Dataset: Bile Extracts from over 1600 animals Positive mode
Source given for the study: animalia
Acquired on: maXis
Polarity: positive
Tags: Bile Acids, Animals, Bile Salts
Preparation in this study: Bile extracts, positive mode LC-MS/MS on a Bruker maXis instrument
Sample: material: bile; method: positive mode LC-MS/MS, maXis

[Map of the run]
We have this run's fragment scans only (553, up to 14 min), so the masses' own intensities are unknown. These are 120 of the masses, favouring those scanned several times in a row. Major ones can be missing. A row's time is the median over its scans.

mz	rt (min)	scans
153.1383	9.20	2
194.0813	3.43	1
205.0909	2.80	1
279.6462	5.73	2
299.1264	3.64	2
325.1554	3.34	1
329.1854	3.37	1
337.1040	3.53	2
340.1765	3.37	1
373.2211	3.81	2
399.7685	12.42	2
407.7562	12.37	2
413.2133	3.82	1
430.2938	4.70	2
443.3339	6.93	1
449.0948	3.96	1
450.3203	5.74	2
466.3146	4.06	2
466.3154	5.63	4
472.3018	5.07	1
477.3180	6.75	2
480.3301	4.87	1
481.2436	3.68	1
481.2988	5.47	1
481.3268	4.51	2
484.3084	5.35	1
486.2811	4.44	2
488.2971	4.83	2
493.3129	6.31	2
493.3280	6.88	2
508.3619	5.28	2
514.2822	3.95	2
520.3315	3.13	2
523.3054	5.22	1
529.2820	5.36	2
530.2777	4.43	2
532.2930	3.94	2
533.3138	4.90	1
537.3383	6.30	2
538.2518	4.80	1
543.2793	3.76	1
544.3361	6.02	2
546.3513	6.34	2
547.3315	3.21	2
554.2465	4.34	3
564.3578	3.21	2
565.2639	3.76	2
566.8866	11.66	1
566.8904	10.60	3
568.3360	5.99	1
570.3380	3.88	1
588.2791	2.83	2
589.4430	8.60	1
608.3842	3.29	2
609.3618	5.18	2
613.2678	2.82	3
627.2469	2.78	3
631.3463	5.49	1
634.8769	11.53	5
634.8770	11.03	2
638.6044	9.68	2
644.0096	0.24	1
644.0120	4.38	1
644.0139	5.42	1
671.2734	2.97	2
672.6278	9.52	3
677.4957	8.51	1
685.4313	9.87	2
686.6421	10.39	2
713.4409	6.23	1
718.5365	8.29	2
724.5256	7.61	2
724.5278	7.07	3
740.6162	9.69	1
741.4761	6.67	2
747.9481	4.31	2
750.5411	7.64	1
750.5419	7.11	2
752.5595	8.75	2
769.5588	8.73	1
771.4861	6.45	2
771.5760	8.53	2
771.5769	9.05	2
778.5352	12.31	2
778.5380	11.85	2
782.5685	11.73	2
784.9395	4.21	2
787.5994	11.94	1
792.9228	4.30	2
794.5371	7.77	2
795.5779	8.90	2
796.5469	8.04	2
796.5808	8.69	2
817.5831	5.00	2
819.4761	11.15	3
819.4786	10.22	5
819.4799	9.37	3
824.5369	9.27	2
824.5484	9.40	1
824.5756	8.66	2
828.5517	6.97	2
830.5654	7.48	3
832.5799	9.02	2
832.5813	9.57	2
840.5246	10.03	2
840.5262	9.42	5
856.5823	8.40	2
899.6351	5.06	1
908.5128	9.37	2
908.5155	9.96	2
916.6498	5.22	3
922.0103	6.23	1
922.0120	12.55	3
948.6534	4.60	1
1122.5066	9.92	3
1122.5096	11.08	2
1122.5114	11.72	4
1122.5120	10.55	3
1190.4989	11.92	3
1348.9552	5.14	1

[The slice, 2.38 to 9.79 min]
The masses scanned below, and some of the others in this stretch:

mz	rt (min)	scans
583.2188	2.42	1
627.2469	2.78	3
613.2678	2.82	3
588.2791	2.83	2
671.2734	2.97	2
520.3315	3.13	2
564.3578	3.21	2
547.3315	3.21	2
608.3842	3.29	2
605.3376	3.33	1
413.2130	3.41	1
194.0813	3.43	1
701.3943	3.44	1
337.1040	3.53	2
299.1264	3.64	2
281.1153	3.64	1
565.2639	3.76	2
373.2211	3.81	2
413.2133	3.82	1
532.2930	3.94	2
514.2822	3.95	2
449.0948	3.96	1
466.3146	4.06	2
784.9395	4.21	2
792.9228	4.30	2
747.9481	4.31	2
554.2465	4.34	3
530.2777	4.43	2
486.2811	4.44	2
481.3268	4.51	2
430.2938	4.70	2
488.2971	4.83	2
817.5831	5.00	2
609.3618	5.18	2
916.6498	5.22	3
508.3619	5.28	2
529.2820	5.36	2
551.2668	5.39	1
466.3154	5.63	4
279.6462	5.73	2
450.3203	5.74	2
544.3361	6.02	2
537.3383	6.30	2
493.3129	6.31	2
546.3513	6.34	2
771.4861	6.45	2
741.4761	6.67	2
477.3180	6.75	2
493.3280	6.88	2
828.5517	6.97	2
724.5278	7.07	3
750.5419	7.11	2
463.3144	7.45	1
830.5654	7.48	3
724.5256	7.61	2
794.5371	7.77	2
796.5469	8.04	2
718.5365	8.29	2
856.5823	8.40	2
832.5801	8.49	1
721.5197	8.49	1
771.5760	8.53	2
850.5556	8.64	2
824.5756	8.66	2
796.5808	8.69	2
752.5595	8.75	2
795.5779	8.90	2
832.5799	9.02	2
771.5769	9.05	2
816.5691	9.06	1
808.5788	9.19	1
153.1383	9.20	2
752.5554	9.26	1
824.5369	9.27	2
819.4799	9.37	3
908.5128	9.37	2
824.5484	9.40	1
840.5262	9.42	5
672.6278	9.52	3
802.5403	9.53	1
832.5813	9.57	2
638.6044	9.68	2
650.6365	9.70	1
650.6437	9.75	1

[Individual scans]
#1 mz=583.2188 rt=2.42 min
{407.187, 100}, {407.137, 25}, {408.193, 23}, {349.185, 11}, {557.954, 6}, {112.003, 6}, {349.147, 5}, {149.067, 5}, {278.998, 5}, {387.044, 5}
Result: Neutral losses: C6H8O6 to 407.187. Low-mass fragments fit 112.003 C4H2NO3+. Ranked ion formulas (unconfirmed): C27H36N4NaO7S+, score 0.26.

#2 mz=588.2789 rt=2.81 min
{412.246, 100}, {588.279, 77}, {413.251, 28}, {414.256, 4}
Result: Neutral losses: C6H8O6 to 412.246. Ranked ion formulas (unconfirmed): C31H42NO10+, score 0.21.

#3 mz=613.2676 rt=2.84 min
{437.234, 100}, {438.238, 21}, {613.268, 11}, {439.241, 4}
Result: C24H46NaO16+; most likely C24H46O16 as [M+Na]+. No structure assigned. This ion alone may not settle the call. Confidence 0.73.
Annotated peaks: 437.234: C18H38NaO10+; 613.268: C24H46NaO16+ precursor

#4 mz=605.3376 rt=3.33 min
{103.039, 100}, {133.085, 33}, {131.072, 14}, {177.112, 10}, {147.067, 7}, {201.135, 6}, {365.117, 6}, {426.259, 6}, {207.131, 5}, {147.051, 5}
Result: Ion formula probably C26H53O15+. Confidence 0.80.
Annotated peaks: 103.039: C4H7O3+; 133.085: C6H13O3+; 177.112: C8H17O4+

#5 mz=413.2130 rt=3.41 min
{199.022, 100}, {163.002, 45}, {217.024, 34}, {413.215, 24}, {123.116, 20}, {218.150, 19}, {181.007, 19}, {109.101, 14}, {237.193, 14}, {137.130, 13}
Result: Ion formula probably C19H34NaO8+. This scan alone may not settle the call. Confidence 0.77.
Annotated peaks: 109.101: C8H13+; 123.116: C9H15+; 413.215: C19H34NaO8+ precursor

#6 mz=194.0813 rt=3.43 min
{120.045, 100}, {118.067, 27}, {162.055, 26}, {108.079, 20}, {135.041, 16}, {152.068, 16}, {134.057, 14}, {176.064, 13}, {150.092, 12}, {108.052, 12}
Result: C10H12NO3+; most likely C10H11NO3 as [M+H]+. No structure assigned. Confidence 0.84.
Possible structures for C10H11NO3 [M+H]+ (probability): Methyl 2-Acetamidobenzoate, COC(=O)c1ccccc1NC(C)=O, p=0.22; methyl 5-(3-oxobut-1-enyl)-1H-pyrrole-2-carboxylate, COC(=O)c1ccc(C=CC(C)=O)[nH]1, p=0.10; methyl N-acetyl-N-phenylcarbamate, COC(=O)N(C(C)=O)c1ccccc1, p=0.06; other, p=0.62
Annotated peaks: 108.079: C7H10N+ loss of C3H2O3; 120.045: C7H6NO+ loss of C3H6O2; 150.092: C9H12NO+ loss of CO2; 162.055: C9H8NO2+ loss of CH4O

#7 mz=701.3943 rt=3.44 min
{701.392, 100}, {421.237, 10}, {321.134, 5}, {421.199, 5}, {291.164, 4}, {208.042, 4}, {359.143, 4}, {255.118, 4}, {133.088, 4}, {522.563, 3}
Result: Ion formula probably C30H62NaO16+. This ion alone may not settle the call.

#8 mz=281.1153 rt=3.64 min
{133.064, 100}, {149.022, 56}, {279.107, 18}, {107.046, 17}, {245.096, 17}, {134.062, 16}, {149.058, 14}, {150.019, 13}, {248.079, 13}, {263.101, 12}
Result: C18H17O3+; most likely C18H16O3 as [M+H]+. No structure assigned. Confidence 0.78.
Annotated peaks: 133.064: C9H9O+; 149.022: C8H5O3+; 149.058: C9H9O2+; 245.096: C18H13O+ loss of 2 H2O

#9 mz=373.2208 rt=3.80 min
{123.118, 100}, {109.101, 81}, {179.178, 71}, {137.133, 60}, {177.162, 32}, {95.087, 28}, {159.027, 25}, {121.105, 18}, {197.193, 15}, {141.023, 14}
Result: C19H33O7+; most likely C19H32O7 as [M+H]+. No structure assigned. Confidence 0.76.
Annotated peaks: 109.101: C8H13+; 137.133: C10H17+; 159.027: C6H7O5+; 177.162: C13H21+; 179.178: C13H23+

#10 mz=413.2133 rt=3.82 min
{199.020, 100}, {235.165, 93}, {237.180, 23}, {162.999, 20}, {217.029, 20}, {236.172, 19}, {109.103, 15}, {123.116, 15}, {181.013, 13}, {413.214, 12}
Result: Ion formula probably C19H34NaO8+. Confidence 0.75.
Annotated peaks: 123.116: C9H15+; 181.013: C8H5O5+; 199.020: C6H8NaO6+; 235.165: C13H24NaO2+; 237.180: C13H26NaO2+; 413.214: C19H34NaO8+ precursor

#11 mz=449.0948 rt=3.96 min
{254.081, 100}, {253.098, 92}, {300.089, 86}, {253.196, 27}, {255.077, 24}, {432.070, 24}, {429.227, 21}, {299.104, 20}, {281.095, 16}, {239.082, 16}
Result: Neutral losses: NH3 to 432.070. Ranked ion formulas (unconfirmed): C19H21N4O5S2+, score 0.39; C15H21N4O10S+, score 0.31; C21H18N2NaO8+, score 0.11.

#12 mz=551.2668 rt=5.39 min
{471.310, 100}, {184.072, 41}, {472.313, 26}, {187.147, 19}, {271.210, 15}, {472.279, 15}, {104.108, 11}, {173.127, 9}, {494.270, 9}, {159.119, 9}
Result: Neutral losses: SO3 to 471.310. Low-mass fragments fit 104.108 C5H14NO+. Ranked ion formulas (unconfirmed): C30H39N4O4S+, score 0.17.

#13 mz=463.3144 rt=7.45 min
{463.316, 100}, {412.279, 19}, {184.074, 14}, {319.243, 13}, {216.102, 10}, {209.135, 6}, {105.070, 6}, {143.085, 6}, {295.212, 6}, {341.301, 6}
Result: Low-mass fragments fit 105.070 C8H9+.

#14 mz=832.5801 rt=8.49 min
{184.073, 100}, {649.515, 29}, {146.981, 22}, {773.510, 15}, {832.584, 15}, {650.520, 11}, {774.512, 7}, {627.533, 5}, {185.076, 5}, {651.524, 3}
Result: Ion formula probably C46H84NNaO8P+. Confidence 0.61.
Annotated peaks: 146.981: C2H5NaO4P+; 773.510: C43H75NaO8P+ loss of C3H9N; 832.584: C46H84NNaO8P+ precursor

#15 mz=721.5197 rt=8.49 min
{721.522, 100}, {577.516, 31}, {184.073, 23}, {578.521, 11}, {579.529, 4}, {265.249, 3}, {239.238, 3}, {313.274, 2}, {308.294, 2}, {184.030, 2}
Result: Ion formula probably C41H74N2O6P+. This scan alone may not settle the call.

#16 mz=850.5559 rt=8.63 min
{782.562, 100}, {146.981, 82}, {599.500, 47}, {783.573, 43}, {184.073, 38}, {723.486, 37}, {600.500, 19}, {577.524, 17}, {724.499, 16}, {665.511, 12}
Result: Ion formula probably C45H82NNaO10P+. This ion alone may not settle the call. Confidence 0.62.
Annotated peaks: 146.981: C2H5NaO4P+

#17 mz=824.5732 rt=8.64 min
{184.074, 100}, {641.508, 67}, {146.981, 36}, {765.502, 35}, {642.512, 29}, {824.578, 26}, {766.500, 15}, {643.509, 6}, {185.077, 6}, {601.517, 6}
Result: Ion formula probably C44H84NNaO9P+. Confidence 0.54.
Annotated peaks: 146.981: C2H5NaO4P+; 765.502: C41H75NaO9P+ loss of C3H9N; 766.500: C40H74NNaO9P+ loss of C4H10; 824.578: C44H84NNaO9P+ precursor

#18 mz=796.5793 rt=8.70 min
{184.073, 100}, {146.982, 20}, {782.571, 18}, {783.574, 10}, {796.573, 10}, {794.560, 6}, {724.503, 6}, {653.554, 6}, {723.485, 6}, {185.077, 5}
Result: C45H83NO8P+; most likely C45H82NO8P as [M+H]+. No structure assigned. Confidence 0.88. Likely class: Glycerophospholipids.
Annotated peaks: 146.982: C4H4O4P+; 782.571: C44H81NO8P+ loss of CH2; 796.573: C45H83NO8P+ precursor

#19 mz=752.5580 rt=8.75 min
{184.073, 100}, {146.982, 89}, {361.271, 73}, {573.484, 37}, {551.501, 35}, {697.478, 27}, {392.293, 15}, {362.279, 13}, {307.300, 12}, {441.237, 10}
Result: Ion formula probably C43H79NO7P+. Confidence 0.52.
Annotated peaks: 146.982: C4H4O4P+; 184.073: C5H15NO4P+; 307.300: C21H39O+; 361.271: C23H37O3+; 441.237: C23H38O6P+; 551.501: C35H67O4+; 573.484: C37H65O4+

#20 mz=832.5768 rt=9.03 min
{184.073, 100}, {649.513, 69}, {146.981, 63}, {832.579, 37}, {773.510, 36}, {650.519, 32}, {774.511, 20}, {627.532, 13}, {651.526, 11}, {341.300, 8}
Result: Ion formula probably C46H84NNaO8P+. Confidence 0.61. Likely class: Glycerophospholipids.
Annotated peaks: 146.981: C2H5NaO4P+; 341.300: C21H41O3+; 773.510: C43H75NaO8P+ loss of C3H9N

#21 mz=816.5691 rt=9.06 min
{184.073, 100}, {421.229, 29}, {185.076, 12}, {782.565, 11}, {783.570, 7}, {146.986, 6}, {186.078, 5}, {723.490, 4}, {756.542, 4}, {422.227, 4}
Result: Tentatively the lipid PC 36:3;O2 (C44H82NO10P, [M+H]+). Confidence 0.61.

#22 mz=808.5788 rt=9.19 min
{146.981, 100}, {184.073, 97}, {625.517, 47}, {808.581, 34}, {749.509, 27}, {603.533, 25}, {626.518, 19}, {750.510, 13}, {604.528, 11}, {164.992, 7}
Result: Ion formula probably C44H84NNaO8P+. This scan alone may not settle the call. Confidence 0.63.
Annotated peaks: 146.981: C2H5NaO4P+; 164.992: C2H7NaO5P+; 749.509: C41H75NaO8P+ loss of C3H9N; 808.581: C44H84NNaO8P+ precursor

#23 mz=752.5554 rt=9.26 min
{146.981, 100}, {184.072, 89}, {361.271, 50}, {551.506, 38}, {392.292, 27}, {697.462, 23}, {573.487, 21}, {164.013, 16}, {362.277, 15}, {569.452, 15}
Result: Ion formula probably C43H79NO7P+. Confidence 0.76.
Annotated peaks: 184.072: C5H15NO4P+; 361.271: C23H37O3+; 551.506: C35H67O4+; 573.487: C37H65O4+

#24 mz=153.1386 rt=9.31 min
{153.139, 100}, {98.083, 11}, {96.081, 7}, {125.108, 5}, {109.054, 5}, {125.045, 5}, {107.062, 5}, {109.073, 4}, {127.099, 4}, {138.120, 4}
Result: Ion formula C9H17N2+; adduct and structure open.

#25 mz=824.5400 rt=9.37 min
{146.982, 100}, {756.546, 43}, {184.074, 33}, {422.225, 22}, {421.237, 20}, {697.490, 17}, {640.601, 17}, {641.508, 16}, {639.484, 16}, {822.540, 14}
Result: Ion formula probably C45H79NO10P+. Confidence 0.55.
Annotated peaks: 146.982: C4H4O4P+; 640.601: C43H78NO2+

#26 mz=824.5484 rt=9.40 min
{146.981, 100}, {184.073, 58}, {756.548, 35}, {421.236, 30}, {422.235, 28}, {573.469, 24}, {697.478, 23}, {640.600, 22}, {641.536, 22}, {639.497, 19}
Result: Tentatively the lipid PS 39:5 (C45H78NO10P, [M+H]+). This scan alone may not settle the call. Confidence 0.50.
Annotated peaks: 573.469: C33H65O7+; 640.600: C43H78NO2+; 697.478: C39H70O8P+

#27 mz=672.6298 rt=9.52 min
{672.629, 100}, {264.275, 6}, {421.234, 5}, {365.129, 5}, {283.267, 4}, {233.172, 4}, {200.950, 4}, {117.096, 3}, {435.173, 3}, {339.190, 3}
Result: Ion formula C42H83NNaO3+; adduct and structure open. This ion alone may not settle the call.

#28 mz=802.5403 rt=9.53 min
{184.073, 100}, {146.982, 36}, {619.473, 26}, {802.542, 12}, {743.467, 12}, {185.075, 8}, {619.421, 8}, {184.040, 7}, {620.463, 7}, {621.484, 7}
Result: C46H77NO8P+; most likely C46H78NO9P as [M+H-H2O]+. No structure assigned. Confidence 0.76.
Annotated peaks: 146.982: C4H4O4P+; 184.040: C11H6NO2+; 743.467: C43H68O8P+ loss of C3H9N; 802.542: C46H77NO8P+ precursor

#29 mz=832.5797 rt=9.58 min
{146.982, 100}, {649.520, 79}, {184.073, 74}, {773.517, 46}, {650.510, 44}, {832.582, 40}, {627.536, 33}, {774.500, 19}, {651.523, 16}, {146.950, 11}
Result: Ion formula probably C46H84NNaO8P+. Confidence 0.61. Likely class: Glycerophospholipids.
Annotated peaks: 774.500: C42H74NNaO8P+ loss of C4H10; 832.582: C46H84NNaO8P+ precursor

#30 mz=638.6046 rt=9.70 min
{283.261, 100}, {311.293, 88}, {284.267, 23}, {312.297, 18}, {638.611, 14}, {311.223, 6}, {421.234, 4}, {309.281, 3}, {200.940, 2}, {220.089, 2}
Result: Ion formula probably C40H80NO4+. Confidence 0.85.
Annotated peaks: 283.261: C18H35O2+; 311.293: C20H39O2+; 638.611: C40H80NO4+ precursor

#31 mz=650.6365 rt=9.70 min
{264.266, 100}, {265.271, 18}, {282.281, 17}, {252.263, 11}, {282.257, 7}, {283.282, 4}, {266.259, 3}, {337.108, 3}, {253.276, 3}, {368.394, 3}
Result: Tentatively the lipid Cer 42:1;O2 (C42H83NO3, [M+H]+). This scan alone may not settle the call. Confidence 0.65.
Annotated peaks: 264.266: C18H34N+

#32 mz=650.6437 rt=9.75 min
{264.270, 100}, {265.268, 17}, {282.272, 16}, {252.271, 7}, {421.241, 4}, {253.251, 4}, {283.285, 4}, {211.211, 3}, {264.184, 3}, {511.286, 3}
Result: Tentatively the lipid Cer 42:1;O2 (C42H83NO3, [M+H]+). This scan alone may not settle the call. Confidence 0.70.
Annotated peaks: 264.270: C18H34N+

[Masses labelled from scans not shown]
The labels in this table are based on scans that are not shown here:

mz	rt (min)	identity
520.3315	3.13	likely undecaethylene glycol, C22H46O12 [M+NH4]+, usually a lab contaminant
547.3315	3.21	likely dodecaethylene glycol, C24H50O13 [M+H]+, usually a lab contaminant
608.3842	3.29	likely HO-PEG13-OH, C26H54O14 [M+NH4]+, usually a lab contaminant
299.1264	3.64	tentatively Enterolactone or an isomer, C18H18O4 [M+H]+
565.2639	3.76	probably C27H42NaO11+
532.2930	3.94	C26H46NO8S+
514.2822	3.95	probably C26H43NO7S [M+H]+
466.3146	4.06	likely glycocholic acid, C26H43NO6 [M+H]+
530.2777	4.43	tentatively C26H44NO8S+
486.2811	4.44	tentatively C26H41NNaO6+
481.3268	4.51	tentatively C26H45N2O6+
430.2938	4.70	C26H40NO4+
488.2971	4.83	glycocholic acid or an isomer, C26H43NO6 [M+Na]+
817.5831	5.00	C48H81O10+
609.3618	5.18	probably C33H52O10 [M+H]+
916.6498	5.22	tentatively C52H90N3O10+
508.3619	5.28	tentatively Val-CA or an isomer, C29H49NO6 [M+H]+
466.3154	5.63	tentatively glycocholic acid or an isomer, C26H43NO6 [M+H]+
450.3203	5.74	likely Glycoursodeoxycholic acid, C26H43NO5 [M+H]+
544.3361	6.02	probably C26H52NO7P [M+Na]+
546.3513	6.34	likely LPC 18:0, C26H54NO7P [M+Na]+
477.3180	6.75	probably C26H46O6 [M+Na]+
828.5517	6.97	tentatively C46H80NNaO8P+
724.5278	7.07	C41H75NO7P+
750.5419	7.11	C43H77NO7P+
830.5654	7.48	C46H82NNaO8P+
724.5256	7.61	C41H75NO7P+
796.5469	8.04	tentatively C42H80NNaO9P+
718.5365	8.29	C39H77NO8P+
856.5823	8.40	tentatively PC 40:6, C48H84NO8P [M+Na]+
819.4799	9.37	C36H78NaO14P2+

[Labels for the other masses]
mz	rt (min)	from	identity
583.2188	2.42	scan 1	unknown
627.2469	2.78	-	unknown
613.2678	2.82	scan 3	probably C24H46O16 [M+Na]+
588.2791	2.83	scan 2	unknown
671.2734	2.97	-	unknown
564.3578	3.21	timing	probably [M+NH4]+ of the molecule that gives 547.3315 (likely dodecaethylene glycol), usually a lab contaminant
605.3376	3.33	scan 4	tentatively C26H53O15+
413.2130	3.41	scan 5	tentatively C19H34NaO8+
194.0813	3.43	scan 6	probably C10H11NO3 [M+H]+
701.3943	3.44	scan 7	tentatively C30H62NaO16+
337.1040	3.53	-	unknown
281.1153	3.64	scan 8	probably C18H16O3 [M+H]+
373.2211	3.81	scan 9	probably C19H32O7 [M+H]+
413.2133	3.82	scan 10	tentatively C19H34NaO8+
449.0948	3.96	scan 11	unknown
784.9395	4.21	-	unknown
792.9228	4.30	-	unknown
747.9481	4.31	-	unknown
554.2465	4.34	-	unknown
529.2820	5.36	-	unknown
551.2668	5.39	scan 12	unknown
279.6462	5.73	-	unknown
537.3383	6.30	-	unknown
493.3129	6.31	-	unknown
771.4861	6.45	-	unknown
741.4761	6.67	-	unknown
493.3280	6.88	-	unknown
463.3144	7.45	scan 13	unknown
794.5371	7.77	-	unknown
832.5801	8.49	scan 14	tentatively C46H84NNaO8P+
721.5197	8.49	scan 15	tentatively C41H74N2O6P+
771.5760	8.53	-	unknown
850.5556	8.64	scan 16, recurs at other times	tentatively C45H82NNaO10P+ (perhaps background, or a peak's tail)
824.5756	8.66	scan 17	tentatively C44H84NNaO9P+
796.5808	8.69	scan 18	probably C45H82NO8P [M+H]+
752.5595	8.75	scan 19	tentatively C43H79NO7P+
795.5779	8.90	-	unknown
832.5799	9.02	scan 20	tentatively C46H84NNaO8P+
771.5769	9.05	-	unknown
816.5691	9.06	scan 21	tentatively PC 36:3;O2, C44H82NO10P [M+H]+
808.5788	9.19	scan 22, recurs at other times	tentatively C44H84NNaO8P+ (perhaps background, or a peak's tail)
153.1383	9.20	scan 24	probably C9H17N2+
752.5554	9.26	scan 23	tentatively C43H79NO7P+
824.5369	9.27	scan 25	tentatively C45H79NO10P+
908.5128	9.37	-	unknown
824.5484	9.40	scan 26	tentatively PS 39:5, C45H78NO10P [M+H]+
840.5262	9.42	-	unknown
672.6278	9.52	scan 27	probably C42H83NNaO3+
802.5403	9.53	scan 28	probably C46H78NO9P [M+H-H2O]+
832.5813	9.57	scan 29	tentatively C46H84NNaO8P+
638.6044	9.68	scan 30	tentatively C40H80NO4+
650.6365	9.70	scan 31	tentatively Cer 42:1;O2, C42H83NO3 [M+H]+
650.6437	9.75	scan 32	tentatively Cer 42:1;O2, C42H83NO3 [M+H]+

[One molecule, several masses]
- At 3.21 min, 2 masses probably come from one molecule, likely dodecaethylene glycol (C24H50O13), usually a lab contaminant: 547.3315 [M+H]+ and 564.3578 [M+NH4]+.